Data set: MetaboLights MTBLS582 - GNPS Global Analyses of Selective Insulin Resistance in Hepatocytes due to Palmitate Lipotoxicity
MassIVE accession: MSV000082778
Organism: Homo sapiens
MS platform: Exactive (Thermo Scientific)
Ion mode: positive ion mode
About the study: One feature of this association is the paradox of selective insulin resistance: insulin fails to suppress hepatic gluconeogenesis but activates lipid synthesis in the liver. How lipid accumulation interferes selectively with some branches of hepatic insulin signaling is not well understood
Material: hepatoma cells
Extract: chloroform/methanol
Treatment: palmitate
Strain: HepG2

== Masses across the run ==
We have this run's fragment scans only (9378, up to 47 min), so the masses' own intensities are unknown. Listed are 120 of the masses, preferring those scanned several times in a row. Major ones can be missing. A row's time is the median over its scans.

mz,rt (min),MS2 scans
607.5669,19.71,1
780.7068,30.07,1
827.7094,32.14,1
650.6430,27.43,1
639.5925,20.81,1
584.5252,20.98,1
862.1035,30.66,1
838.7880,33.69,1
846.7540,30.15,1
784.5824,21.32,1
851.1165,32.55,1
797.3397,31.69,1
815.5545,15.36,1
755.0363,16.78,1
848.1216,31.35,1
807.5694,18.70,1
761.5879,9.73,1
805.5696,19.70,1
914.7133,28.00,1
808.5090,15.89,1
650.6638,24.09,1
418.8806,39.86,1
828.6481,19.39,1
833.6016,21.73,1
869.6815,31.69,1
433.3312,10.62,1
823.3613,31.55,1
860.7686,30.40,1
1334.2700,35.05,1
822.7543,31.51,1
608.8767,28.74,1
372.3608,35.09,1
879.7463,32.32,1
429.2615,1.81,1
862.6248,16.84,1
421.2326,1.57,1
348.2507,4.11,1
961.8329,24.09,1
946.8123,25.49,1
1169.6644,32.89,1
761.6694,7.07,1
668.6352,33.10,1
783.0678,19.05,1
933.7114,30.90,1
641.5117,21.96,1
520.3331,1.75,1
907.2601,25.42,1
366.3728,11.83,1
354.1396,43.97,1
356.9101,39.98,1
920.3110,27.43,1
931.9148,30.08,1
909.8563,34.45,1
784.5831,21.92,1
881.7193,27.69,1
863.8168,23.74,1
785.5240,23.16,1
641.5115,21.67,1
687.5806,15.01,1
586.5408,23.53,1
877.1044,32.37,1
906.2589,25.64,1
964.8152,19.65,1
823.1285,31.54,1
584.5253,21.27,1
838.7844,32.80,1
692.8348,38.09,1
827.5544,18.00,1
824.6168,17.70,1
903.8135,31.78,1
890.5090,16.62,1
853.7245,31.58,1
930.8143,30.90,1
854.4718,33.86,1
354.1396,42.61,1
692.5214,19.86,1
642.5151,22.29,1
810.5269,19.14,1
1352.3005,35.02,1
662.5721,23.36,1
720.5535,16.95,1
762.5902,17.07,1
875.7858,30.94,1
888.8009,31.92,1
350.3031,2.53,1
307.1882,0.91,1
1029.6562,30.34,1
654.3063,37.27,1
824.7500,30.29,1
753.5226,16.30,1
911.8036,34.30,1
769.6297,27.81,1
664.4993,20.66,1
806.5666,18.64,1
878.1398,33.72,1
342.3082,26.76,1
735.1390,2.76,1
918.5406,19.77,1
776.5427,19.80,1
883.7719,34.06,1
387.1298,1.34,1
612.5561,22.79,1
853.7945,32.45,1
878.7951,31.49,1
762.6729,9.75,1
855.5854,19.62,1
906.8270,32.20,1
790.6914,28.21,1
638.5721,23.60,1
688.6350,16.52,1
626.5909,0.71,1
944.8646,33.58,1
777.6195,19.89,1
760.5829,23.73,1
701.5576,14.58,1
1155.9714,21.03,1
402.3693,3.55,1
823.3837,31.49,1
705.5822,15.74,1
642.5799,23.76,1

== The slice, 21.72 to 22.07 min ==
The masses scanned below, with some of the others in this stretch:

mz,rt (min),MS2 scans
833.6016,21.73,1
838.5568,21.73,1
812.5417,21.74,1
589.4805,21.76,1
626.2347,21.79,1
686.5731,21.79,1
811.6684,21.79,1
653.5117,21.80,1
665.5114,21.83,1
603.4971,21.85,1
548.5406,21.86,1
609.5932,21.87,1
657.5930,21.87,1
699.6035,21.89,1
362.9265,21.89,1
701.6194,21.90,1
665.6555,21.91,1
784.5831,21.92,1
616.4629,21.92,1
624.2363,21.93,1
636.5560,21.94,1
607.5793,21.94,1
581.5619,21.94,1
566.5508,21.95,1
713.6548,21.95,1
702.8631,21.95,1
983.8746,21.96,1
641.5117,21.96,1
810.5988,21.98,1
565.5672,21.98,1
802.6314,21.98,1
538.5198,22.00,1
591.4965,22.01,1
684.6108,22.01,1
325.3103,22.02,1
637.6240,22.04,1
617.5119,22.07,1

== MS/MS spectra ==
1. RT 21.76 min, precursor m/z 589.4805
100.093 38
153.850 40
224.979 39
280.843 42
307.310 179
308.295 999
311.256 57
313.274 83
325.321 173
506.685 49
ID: Tentative composition C35H66NaO5+. Another ion of the same compound would help confirm this.

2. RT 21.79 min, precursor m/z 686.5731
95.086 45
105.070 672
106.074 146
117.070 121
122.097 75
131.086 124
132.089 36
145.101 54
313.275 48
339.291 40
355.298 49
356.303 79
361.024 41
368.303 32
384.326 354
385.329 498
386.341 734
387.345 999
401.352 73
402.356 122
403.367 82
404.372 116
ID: By mass alone: 145.101 C11H13+, 131.086 C10H11+, 122.097 C8H12N+, 117.070 C9H9+, 105.070 C8H9+.

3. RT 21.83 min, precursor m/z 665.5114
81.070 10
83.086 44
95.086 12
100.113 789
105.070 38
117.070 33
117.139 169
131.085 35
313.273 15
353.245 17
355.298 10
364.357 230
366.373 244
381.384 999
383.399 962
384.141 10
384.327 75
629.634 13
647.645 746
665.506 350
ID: By mass alone: 117.139 C6H17N2+, 100.113 C6H14N+.

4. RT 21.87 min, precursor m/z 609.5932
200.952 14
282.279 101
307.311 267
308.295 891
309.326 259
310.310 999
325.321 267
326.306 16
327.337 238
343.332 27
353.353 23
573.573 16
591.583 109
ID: Ion formula C38H77N2O3+; adduct and structure open.

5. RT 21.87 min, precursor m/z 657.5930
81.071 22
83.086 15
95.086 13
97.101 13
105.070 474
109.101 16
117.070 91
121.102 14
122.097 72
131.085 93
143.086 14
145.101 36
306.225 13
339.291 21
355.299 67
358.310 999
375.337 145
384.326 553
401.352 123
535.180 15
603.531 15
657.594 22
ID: Tentative composition C42H77N2O3+.

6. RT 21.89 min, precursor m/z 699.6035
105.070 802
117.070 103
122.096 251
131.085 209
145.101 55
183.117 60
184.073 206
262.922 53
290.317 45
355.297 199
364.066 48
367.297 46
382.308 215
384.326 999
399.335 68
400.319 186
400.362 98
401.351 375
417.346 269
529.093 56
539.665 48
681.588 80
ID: Tentative composition C44H79N2O4+.
Chance of each structure for C44H78N2O4 [M+H]+: CCCCCCC(O)CC=CCCCCCCCC(=O)NCc1cccc(CNC(=O)CCCCCCCCCCC(O)CCCCCC)c1 (in silico) 0.15; other 0.85

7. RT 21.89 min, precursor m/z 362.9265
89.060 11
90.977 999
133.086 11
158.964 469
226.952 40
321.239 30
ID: Reads as salt cluster ion.

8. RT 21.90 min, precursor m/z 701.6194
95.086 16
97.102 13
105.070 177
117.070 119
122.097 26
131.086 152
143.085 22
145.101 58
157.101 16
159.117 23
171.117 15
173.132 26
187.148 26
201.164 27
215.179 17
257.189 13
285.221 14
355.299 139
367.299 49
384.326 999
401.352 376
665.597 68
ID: Tentative composition C44H81N2O4+. Likely class: Fatty Acyls.
Chance of each structure for C44H80N2O4 [M+H]+: CCCCCCC(O)CCCCCCCCCCC(=O)NCc1cccc(CNC(=O)CCCCCCCCCCC(O)CCCCCC)c1 0.42; other 0.58

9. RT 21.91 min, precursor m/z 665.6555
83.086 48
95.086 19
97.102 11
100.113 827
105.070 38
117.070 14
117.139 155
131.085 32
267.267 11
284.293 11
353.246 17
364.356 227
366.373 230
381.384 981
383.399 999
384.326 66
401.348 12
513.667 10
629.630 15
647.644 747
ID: By mass alone: 117.139 C6H17N2+, 100.113 C6H14N+.

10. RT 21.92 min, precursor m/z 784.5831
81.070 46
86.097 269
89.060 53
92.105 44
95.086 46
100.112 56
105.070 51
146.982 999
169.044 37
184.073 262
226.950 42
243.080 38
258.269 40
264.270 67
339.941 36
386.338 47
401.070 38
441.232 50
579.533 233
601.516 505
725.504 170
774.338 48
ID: Tentative composition C42H84NNaO8P+. Likely class: Glycerophospholipids.

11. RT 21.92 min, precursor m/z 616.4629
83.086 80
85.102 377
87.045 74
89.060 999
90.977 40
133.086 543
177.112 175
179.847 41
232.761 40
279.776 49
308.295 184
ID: Tentatively CCCCCCCCCCOCCOCCOCCOCCOCCOCCOCCOCCOCCOCCO or a related isomer (C30H62O11, [M+NH4]+). Likely class: Organooxygen compounds.
Chance of each structure for C30H62O11 [M+NH4]+: CCCCCCCCCCOCCOCCOCCOCCOCCOCCOCCOCCOCCOCCO 0.36; other 0.64

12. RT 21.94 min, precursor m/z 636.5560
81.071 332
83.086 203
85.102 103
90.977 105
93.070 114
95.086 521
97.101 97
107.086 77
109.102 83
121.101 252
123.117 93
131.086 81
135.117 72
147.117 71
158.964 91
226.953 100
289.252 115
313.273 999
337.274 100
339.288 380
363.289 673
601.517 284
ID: Ion formula C39H74NO5+; adduct and structure open.

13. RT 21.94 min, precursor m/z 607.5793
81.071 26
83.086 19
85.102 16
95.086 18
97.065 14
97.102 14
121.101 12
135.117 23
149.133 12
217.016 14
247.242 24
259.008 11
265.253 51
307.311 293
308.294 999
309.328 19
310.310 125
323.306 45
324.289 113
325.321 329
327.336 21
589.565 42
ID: Ion C38H75N2O3+, likely [M+H]+ of C38H74N2O3; structure open.

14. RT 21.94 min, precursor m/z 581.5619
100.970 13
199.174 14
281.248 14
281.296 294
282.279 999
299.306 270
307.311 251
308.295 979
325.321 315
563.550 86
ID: Ion C36H73N2O3+, likely [M+H]+ of C36H72N2O3; structure open.

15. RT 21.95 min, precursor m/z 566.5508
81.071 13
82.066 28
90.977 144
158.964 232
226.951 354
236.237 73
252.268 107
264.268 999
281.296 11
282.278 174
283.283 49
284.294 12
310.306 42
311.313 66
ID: Fragments are those of a ceramide. Mass fits Cer 18:1;O2/18:0, C36H71NO3, as [M+H]+.

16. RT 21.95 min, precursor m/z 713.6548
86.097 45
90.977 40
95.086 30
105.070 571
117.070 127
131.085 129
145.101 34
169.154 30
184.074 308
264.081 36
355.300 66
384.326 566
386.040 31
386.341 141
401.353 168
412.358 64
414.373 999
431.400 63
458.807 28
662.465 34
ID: By mass alone: 117.070 C9H9+, 105.070 C8H9+.

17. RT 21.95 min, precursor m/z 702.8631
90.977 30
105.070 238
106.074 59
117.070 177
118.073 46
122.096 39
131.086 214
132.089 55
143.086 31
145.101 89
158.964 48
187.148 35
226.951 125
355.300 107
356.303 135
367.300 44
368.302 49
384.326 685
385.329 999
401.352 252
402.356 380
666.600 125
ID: By mass alone: 131.086 C10H11+, 117.070 C9H9+, 105.070 C8H9+.

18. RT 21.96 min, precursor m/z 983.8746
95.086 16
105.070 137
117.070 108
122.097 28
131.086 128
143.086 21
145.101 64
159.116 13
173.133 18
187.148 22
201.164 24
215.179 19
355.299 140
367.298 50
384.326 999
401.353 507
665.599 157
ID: By mass alone: 131.086 C10H11+, 117.070 C9H9+, 105.070 C8H9+.

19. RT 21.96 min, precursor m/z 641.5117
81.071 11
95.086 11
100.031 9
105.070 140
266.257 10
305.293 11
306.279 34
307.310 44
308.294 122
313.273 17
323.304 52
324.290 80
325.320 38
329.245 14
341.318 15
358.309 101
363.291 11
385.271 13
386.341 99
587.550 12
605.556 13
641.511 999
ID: Ion formula C39H70NaO5+; adduct and structure open. Another ion of the same compound would help confirm this.

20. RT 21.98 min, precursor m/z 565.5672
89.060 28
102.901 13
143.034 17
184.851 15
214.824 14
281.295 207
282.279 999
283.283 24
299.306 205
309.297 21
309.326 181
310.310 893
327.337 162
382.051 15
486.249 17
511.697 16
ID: Ion formula C36H73N2O2+; adduct and structure open.

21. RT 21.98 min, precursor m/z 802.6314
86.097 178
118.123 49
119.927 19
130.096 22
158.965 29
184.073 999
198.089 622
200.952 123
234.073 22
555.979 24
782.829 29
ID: phosphatidylcholine; PC 37:1; C45H88NO8P; [M+H]+.

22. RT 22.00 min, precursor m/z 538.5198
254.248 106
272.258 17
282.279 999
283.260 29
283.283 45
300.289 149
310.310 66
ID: Ion formula C34H68NO3+; adduct and structure open.

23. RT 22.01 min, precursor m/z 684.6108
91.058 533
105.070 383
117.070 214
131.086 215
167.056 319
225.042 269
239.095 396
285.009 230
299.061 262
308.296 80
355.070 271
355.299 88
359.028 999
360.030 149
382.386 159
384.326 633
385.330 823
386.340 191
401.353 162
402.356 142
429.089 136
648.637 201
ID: Neutral losses: HCl to 648.637. By mass alone: 131.086 C10H11+, 117.070 C9H9+, 105.070 C8H9+.

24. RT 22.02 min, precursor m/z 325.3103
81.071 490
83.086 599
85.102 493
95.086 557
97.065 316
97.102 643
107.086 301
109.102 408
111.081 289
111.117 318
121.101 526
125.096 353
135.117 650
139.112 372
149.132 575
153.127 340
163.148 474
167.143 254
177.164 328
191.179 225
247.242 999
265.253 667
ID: Ion formula C21H41O2+; adduct and structure open. Likely class: Fatty Acyls.

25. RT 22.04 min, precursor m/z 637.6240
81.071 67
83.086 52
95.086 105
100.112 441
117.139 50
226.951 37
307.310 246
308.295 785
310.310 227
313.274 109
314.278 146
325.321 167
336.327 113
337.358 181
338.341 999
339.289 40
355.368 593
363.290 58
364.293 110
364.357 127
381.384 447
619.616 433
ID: Ion C40H81N2O3+, likely [M+H]+ of C40H80N2O3; structure open.

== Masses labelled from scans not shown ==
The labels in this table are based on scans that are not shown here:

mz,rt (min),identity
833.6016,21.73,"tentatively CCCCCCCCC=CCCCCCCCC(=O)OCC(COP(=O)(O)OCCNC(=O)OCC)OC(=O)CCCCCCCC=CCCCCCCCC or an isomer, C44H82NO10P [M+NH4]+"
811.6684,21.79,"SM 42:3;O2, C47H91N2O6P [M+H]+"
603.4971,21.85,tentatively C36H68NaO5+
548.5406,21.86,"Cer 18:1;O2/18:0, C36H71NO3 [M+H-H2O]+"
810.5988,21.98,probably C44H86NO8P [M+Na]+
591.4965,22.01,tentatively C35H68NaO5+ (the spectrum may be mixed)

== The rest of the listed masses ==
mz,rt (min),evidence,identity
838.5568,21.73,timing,probably [M+Na]+ of the molecule that gives 833.6016 (C44H82NO10P)
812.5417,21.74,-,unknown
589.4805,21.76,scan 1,tentatively C35H66NaO5+
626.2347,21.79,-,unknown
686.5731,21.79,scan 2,unknown
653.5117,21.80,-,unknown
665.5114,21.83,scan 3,unknown
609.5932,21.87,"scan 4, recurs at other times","probably C38H77N2O3+ (perhaps background, or a peak's tail)"
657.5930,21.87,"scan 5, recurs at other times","tentatively C42H77N2O3+ (perhaps background, or a peak's tail)"
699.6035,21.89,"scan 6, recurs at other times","tentatively C44H79N2O4+ (perhaps background, or a peak's tail)"
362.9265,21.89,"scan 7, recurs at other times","probably a salt cluster ion (perhaps background, or a peak's tail)"
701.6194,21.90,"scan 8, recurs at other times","tentatively C44H81N2O4+ (perhaps background, or a peak's tail)"
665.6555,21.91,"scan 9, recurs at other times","unknown (perhaps background, or a peak's tail)"
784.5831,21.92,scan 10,tentatively C42H84NNaO8P+
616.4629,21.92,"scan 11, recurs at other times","tentatively CCCCCCCCCCOCCOCCOCCOCCOCCOCCOCCOCCOCCOCCO or an isomer, C30H62O11 [M+NH4]+, usually a lab contaminant (perhaps background, or a peak's tail)"
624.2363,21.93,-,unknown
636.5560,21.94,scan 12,probably C39H74NO5+
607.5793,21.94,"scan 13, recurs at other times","probably C38H74N2O3 [M+H]+ (perhaps background, or a peak's tail)"
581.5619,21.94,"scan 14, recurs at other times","probably C36H72N2O3 [M+H]+ (perhaps background, or a peak's tail)"
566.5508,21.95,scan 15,"Cer 18:1;O2/18:0, C36H71NO3 [M+H]+"
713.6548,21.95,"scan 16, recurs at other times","unknown (perhaps background, or a peak's tail)"
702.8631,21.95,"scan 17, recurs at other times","unknown (perhaps background, or a peak's tail)"
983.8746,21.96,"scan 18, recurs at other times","unknown (perhaps background, or a peak's tail)"
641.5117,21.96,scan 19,probably C39H70NaO5+
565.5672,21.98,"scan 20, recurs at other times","probably C36H73N2O2+ (perhaps background, or a peak's tail)"
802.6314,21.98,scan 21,"PC 37:1, C45H88NO8P [M+H]+"
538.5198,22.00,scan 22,probably C34H68NO3+
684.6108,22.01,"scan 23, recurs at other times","unknown (perhaps background, or a peak's tail)"
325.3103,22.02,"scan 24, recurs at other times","C21H41O2+ (perhaps background, or a peak's tail)"
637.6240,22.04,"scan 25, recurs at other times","probably C40H80N2O3 [M+H]+ (perhaps background, or a peak's tail)"
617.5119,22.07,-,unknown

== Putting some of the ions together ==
- At 21.73 min, 2 masses probably come from one molecule, tentatively CCCCCCCCC=CCCCCCCCC(=O)OCC(COP(=O)(O)OCCNC(=O)OCC)OC(=O)CCCCCCCC=CCCCCCCCC or an isomer (C44H82NO10P): 833.6016 [M+NH4]+ and 838.5568 [M+Na]+.